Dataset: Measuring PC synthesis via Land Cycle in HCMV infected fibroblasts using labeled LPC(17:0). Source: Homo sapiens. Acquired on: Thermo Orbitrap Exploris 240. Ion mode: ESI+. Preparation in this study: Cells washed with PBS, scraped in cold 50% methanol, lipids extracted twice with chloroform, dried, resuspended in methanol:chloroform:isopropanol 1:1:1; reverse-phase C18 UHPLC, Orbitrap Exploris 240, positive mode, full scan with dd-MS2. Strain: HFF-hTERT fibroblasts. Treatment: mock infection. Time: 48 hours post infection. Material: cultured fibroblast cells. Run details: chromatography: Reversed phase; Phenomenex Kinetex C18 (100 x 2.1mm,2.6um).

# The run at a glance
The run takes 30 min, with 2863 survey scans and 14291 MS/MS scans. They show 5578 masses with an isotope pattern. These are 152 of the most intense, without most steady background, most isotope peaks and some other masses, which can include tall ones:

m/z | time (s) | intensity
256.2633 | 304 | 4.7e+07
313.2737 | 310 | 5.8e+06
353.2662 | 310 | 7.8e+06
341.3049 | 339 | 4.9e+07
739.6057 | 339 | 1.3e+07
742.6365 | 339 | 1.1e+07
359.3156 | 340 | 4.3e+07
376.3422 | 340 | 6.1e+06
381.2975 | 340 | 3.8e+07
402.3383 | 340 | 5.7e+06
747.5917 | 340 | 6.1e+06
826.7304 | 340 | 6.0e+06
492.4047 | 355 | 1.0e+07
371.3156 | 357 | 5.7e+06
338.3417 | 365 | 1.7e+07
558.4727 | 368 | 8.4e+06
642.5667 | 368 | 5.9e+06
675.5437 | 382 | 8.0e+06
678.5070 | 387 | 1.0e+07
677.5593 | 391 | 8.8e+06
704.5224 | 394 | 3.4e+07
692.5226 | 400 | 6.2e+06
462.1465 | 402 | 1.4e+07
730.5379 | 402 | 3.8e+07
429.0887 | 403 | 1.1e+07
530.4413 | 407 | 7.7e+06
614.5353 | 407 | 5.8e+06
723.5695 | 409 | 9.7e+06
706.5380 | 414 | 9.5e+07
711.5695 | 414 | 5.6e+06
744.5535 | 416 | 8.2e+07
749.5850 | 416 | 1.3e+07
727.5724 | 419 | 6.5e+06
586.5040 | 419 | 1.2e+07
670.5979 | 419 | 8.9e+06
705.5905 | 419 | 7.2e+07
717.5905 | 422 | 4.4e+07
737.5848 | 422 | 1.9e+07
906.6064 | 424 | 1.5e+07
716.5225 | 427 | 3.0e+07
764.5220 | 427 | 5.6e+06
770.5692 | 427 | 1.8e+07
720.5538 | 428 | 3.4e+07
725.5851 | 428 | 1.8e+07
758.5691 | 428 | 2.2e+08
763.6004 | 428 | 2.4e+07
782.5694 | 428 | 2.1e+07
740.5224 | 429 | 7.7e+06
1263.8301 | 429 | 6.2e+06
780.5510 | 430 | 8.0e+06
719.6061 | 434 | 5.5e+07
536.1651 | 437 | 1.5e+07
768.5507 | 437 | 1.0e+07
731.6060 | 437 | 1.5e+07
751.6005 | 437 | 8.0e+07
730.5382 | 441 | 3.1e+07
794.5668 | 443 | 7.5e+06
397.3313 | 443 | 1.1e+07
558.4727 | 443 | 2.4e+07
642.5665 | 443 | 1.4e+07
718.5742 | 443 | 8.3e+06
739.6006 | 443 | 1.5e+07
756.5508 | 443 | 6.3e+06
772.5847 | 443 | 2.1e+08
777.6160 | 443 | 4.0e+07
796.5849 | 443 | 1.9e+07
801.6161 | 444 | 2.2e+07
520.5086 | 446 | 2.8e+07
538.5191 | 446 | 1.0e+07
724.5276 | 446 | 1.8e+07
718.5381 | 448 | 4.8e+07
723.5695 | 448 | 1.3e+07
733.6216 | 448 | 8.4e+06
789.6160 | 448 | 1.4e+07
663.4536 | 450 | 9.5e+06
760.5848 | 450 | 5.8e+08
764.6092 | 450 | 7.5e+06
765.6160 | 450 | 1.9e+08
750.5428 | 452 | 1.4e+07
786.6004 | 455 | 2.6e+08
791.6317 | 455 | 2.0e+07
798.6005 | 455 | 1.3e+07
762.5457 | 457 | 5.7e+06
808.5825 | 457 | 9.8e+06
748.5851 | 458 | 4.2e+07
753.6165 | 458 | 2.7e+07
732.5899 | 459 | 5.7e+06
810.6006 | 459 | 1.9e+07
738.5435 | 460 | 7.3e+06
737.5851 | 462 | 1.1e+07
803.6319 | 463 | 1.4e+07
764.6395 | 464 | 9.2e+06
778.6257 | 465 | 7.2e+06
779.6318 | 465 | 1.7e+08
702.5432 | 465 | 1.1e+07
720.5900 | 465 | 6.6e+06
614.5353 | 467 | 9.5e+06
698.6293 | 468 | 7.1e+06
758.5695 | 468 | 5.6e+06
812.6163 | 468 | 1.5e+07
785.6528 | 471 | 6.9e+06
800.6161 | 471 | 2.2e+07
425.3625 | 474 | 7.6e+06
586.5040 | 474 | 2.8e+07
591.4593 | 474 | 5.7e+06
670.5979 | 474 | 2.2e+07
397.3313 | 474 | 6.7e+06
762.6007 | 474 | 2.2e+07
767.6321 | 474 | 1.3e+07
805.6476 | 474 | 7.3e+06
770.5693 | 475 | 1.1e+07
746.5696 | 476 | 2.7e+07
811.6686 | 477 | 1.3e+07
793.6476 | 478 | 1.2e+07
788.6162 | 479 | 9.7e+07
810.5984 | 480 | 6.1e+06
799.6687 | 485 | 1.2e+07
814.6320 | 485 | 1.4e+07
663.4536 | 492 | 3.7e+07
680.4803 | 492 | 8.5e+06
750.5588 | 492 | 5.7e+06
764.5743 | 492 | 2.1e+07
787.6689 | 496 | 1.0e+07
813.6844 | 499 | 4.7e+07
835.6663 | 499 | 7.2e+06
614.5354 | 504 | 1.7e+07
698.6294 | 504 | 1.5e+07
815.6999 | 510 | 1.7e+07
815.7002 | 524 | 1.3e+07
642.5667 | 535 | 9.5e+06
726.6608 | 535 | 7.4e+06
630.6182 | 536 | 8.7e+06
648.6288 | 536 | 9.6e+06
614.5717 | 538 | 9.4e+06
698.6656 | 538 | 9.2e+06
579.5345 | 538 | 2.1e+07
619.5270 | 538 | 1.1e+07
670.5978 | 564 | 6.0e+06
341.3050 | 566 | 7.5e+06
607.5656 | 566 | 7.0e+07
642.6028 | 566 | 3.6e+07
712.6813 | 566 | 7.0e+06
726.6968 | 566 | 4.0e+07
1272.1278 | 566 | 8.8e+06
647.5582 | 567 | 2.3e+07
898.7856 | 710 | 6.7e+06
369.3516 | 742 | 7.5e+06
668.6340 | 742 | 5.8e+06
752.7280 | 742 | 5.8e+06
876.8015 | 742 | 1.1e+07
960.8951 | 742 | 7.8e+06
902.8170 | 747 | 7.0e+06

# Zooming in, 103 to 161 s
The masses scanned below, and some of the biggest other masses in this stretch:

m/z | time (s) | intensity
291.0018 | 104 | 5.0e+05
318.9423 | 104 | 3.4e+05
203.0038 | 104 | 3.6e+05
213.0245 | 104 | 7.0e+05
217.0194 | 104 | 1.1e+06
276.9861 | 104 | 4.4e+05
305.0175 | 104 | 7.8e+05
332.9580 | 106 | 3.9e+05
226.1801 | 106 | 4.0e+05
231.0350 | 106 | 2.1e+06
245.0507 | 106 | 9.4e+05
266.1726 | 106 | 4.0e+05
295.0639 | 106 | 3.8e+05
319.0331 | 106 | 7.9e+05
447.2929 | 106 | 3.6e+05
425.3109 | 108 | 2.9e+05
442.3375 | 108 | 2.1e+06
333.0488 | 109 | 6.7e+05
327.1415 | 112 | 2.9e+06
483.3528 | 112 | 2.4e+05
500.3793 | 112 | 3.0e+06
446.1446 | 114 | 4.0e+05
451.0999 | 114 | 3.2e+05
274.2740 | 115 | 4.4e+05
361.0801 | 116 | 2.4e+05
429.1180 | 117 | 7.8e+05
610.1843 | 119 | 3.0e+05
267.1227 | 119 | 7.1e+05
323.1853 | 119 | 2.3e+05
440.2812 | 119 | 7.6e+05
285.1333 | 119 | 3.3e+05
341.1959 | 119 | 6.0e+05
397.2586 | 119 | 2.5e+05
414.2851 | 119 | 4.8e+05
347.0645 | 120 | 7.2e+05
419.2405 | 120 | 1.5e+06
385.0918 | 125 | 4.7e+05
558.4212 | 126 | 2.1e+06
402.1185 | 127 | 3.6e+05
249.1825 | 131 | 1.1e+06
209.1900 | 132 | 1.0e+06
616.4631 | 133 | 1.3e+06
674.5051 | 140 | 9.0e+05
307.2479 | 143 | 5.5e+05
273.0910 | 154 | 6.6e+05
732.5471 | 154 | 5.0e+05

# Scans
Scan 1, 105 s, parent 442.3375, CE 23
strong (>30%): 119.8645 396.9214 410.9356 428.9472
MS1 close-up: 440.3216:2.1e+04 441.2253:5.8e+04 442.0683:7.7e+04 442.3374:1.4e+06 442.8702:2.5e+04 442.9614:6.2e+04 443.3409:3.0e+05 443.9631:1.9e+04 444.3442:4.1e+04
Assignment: Tentative composition C21H48NO8+. This scan alone may not settle the call. Some main peaks are unassigned, so the spectrum may be mixed.

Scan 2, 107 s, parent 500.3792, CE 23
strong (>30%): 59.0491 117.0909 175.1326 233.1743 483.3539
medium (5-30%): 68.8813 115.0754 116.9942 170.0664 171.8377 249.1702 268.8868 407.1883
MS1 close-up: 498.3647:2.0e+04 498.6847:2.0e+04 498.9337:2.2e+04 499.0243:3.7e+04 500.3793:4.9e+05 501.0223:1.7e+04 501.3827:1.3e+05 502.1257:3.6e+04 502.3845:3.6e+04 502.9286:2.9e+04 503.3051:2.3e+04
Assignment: [M+NH4]+ of C24H50O9: PPG (8), CC(O)COC(C)COC(C)COC(C)COC(C)COC(C)COC(C)COC(C)CO.
Possible structures for C24H50O9 [M+NH4]+ (probability): PPG (8), CC(O)COC(C)COC(C)COC(C)COC(C)COC(C)COC(C)COC(C)CO 0.91; other 0.09
Peak assignments: 483.3539 C24H51O9+ (NH3 lost); 249.1702 C12H25O5+; 233.1743 C12H25O4+; 175.1326 C9H19O3+; 170.0664 C4H12NO6+; 117.0909 C6H13O2+; 115.0754 C6H11O2+; 59.0491 C3H7O+

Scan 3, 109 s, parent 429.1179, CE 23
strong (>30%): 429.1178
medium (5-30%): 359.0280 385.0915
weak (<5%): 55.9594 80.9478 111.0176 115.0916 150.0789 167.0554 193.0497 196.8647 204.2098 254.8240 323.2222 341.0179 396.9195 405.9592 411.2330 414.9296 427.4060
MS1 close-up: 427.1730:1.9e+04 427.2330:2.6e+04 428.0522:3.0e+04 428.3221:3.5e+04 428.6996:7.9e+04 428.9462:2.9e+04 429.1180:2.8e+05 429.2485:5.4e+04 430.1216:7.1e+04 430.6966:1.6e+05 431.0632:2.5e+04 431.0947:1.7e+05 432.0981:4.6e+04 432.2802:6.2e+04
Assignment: Reads as siloxane background ion.

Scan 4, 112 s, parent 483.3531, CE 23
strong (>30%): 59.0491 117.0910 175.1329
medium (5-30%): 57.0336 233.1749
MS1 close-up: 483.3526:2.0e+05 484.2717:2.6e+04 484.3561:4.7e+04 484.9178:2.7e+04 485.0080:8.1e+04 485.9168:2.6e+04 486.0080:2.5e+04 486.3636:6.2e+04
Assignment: Elutes with scan 2, and together they fit one molecule, C24H50O9, as [M+NH4]+ there and [M+H]+ here. Level 2: PPG (8) | C24H50O9 | [M+H]+ | CC(O)COC(C)COC(C)COC(C)COC(C)COC(C)COC(C)COC(C)CO.
Peak assignments: 233.1749 C12H25O4+; 175.1329 C9H19O3+; 117.0910 C6H13O2+; 59.0491 C3H7O+; 57.0336 C3H5O+

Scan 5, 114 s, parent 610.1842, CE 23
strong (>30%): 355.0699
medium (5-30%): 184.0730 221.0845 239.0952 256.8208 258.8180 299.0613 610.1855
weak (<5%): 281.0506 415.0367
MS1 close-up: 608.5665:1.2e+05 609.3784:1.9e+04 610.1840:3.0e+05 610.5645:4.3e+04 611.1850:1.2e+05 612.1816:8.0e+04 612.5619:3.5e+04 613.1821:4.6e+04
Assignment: Reads as siloxane background ion.

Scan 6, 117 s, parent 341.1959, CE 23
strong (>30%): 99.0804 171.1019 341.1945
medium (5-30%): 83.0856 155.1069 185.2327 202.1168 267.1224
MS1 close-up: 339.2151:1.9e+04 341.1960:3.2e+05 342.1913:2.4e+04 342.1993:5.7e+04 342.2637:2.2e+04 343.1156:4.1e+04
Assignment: Tentative composition C18H29O6+.
Peak assignments: 341.1945 C18H29O6+ precursor; 267.1224 C14H19O5+ (C4H10O lost); 171.1019 C9H15O3+; 155.1069 C9H15O2+; 99.0804 C6H11O+; 83.0856 C6H11+

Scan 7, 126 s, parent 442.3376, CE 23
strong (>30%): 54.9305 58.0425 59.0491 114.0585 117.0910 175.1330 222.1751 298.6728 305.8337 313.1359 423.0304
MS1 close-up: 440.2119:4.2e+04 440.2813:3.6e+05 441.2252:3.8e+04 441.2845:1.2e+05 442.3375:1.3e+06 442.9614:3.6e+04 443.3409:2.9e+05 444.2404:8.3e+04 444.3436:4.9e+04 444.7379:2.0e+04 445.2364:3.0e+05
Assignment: [M+NH4]+ of C21H44O8; best candidate, uncertain: PPG (7), CC(O)COC(C)COC(C)COC(C)COC(C)COC(C)COC(C)CO.

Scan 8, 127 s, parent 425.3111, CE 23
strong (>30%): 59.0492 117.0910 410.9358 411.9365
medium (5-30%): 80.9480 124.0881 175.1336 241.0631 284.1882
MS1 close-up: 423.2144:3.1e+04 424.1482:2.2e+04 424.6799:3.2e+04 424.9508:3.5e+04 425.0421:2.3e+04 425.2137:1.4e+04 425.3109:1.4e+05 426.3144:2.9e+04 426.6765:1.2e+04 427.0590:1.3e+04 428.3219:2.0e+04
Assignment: Composition C21H45O8+; not identified further.
Peak assignments: 175.1336 C9H19O3+; 117.0910 C6H13O2+; 59.0492 C3H7O+

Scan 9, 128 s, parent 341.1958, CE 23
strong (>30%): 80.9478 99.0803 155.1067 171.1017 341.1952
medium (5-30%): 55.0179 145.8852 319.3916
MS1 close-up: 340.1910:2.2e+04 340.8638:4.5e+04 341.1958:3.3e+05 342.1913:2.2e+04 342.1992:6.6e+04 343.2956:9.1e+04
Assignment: Tentative composition C18H29O6+.
Peak assignments: 341.1952 C18H29O6+ precursor; 171.1017 C9H15O3+; 155.1067 C9H15O2+; 99.0803 C6H11O+; 55.0179 C3H3O+

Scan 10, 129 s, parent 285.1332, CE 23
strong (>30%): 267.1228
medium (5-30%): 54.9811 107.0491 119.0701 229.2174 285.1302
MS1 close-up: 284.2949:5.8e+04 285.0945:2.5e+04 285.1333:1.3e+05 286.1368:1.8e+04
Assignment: C14H21O6+; most likely C14H20O6 as [M+H]+. No structure assigned. Class: Fatty Acyls.
Possible structures for C14H20O6 [M+H]+ (probability): O=C(CCc1ccc(O)cc1)OCC(CO)(CO)CO (in silico) 0.21; other 0.79
Peak assignments: 285.1302 C14H21O6+ precursor; 267.1228 C14H19O5+ (H2O lost); 119.0701 C5H11O3+; 107.0491 C7H7O+

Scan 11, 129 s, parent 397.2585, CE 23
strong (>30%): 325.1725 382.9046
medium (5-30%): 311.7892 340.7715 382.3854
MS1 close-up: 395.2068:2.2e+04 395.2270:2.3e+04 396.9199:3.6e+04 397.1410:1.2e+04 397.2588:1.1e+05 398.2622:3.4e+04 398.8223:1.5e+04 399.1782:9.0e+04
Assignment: Tentative composition C22H37O6+. This scan alone may not settle the call. Some main peaks are unassigned, so the spectrum may be mixed.

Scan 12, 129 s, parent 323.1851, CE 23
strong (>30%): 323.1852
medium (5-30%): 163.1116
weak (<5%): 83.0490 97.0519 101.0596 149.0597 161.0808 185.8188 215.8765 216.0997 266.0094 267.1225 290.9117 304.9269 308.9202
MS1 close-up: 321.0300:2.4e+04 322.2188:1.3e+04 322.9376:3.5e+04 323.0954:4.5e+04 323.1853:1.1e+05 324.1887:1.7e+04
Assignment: Tentative composition C18H27O5+.
Peak assignments: 323.1852 C18H27O5+ precursor; 267.1225 C14H19O5+ (C4H8 lost); 163.1116 C11H15O+; 161.0808 C7H13O4+; 149.0597 C9H9O2+; 101.0596 C5H9O2+; 83.0490 C5H7O+

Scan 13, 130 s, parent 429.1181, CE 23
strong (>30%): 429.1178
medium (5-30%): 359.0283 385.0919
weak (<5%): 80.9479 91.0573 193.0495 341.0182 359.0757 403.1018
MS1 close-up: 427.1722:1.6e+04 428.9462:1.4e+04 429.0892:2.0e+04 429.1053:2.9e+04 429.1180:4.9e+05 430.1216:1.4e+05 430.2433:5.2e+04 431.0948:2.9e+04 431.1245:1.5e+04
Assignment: Reads as siloxane background ion.

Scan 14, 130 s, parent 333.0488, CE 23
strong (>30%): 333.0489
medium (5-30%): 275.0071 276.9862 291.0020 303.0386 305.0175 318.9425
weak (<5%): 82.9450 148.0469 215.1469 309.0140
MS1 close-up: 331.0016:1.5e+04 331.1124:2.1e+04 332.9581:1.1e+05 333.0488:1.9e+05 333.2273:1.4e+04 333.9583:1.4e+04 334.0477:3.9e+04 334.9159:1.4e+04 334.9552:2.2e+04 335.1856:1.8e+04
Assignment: Reads as metal adduct ion.

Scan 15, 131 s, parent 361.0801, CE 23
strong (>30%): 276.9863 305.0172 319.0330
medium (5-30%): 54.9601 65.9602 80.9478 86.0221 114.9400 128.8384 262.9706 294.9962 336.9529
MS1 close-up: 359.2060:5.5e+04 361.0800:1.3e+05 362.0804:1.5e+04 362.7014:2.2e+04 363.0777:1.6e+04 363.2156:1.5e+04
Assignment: Precursor loses C3H6 to 319.0330, C4H8 to 305.0172. Tentative formulas, best first: C13H18N2O8P+, score 0.11.

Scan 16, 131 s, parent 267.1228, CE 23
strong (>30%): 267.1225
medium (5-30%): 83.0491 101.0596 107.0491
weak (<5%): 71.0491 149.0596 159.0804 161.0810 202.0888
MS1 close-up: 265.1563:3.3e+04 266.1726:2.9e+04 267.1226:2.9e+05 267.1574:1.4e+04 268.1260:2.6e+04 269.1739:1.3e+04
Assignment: Elutes with scan 10, and together they fit one molecule, C14H20O6, as [M+H]+ there and [M+H-H2O]+ here. So this ion is probably C14H19O5+.
Peak assignments: 267.1225 C14H19O5+ precursor; 161.0810 C7H13O4+; 159.0804 C11H11O+; 149.0596 C9H9O2+; 107.0491 C7H7O+; 101.0596 C5H9O2+; 83.0491 C5H7O+; 71.0491 C4H7O+

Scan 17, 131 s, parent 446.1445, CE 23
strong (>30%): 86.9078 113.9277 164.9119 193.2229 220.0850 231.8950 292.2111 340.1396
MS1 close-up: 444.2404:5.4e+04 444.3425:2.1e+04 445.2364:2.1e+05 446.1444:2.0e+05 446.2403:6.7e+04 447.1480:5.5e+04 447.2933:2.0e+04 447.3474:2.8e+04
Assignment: Tentative composition C22H24NO9+. Another ion of the same compound would help confirm this.

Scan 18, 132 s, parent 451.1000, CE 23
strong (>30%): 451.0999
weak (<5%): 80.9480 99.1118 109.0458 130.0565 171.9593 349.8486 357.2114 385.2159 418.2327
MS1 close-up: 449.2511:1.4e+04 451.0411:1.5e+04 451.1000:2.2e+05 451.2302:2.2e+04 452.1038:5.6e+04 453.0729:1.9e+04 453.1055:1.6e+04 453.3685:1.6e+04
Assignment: Tentative composition C22H20NaO9+. Another ion of the same compound would help confirm this.

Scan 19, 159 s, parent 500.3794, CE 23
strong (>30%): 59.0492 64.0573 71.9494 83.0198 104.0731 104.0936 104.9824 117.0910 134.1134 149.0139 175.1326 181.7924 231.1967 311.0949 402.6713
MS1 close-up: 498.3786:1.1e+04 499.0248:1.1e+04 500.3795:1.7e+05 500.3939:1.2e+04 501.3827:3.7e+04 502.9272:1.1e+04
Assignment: Tentative composition C24H54NO9+. This scan alone may not settle the call.

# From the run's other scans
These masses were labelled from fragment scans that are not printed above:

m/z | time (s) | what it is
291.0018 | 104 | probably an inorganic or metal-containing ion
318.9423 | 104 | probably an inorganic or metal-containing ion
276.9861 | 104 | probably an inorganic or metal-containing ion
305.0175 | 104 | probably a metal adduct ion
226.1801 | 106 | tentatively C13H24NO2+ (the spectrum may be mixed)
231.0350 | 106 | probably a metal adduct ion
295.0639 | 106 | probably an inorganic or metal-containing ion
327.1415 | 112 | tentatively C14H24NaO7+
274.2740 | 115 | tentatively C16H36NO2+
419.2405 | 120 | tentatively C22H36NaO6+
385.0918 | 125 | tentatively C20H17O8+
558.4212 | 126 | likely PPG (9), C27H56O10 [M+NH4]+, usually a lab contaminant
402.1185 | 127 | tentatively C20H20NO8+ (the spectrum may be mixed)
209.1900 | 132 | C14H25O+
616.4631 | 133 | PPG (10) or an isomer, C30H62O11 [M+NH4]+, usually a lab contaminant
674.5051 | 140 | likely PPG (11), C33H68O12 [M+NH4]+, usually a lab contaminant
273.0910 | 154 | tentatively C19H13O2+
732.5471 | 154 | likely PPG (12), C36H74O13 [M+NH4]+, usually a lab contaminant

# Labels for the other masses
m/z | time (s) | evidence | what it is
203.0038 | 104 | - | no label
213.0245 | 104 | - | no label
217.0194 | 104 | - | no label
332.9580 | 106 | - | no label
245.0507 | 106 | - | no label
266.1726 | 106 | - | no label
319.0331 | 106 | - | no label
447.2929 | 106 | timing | probably [M+Na]+ of the molecule that gives 442.3375 (tentatively PPG (7)), usually a lab contaminant
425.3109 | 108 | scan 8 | C21H45O8+
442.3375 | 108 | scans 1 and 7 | tentatively PPG (7), C21H44O8 [M+NH4]+, usually a lab contaminant
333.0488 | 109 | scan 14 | probably a metal adduct ion
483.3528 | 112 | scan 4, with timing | probably [M+H]+ of the molecule that gives 500.3793 (PPG (8)), usually a lab contaminant
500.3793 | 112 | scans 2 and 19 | PPG (8), C24H50O9 [M+NH4]+, usually a lab contaminant
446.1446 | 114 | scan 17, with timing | probably [M+NH4]+ of the molecule that gives 451.0999 (tentatively C22H20O9)
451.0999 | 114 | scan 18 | tentatively C22H20NaO9+, which with 429.1180 and 446.1446 fits [M+Na]+ of C22H20O9
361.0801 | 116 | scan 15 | no label
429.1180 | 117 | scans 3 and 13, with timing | probably [M+H]+ of the molecule that gives 451.0999 (tentatively C22H20O9)
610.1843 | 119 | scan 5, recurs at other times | probably a siloxane background ion (perhaps background, or a peak's tail)
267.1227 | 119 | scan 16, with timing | probably [M+H-H2O]+ of the molecule that gives 285.1333 (C14H20O6)
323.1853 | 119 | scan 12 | tentatively C18H27O5+
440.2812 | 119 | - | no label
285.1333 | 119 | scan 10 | probably C14H20O6 [M+H]+
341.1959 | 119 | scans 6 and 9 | tentatively C18H29O6+
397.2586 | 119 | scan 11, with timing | probably [M+H]+ of the molecule that gives 419.2405 (tentatively C22H36O6)
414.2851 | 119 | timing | probably [M+NH4]+ of the molecule that gives 419.2405 (tentatively C22H36O6)
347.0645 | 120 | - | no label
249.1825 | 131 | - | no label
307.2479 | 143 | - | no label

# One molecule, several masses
- At 108 s, 2 masses probably come from one molecule, tentatively PPG (7) (C21H44O8), usually a lab contaminant: 442.3375 [M+NH4]+ and 447.2929 [M+Na]+.
- At 112 s, 2 masses probably come from one molecule, PPG (8) (C24H50O9), usually a lab contaminant: 500.3793 [M+NH4]+ and 483.3528 [M+H]+.
- At 114 s, 3 masses probably come from one molecule, C22H20O9: 451.0999 [M+Na]+, 429.1180 [M+H]+ and 446.1446 [M+NH4]+.
- At 119 s, 2 masses probably come from one molecule, C14H20O6: 285.1333 [M+H]+ and 267.1227 [M+H-H2O]+.
- At 120 s, 3 masses probably come from one molecule, C22H36O6: 419.2405 [M+Na]+, 397.2586 [M+H]+ and 414.2851 [M+NH4]+.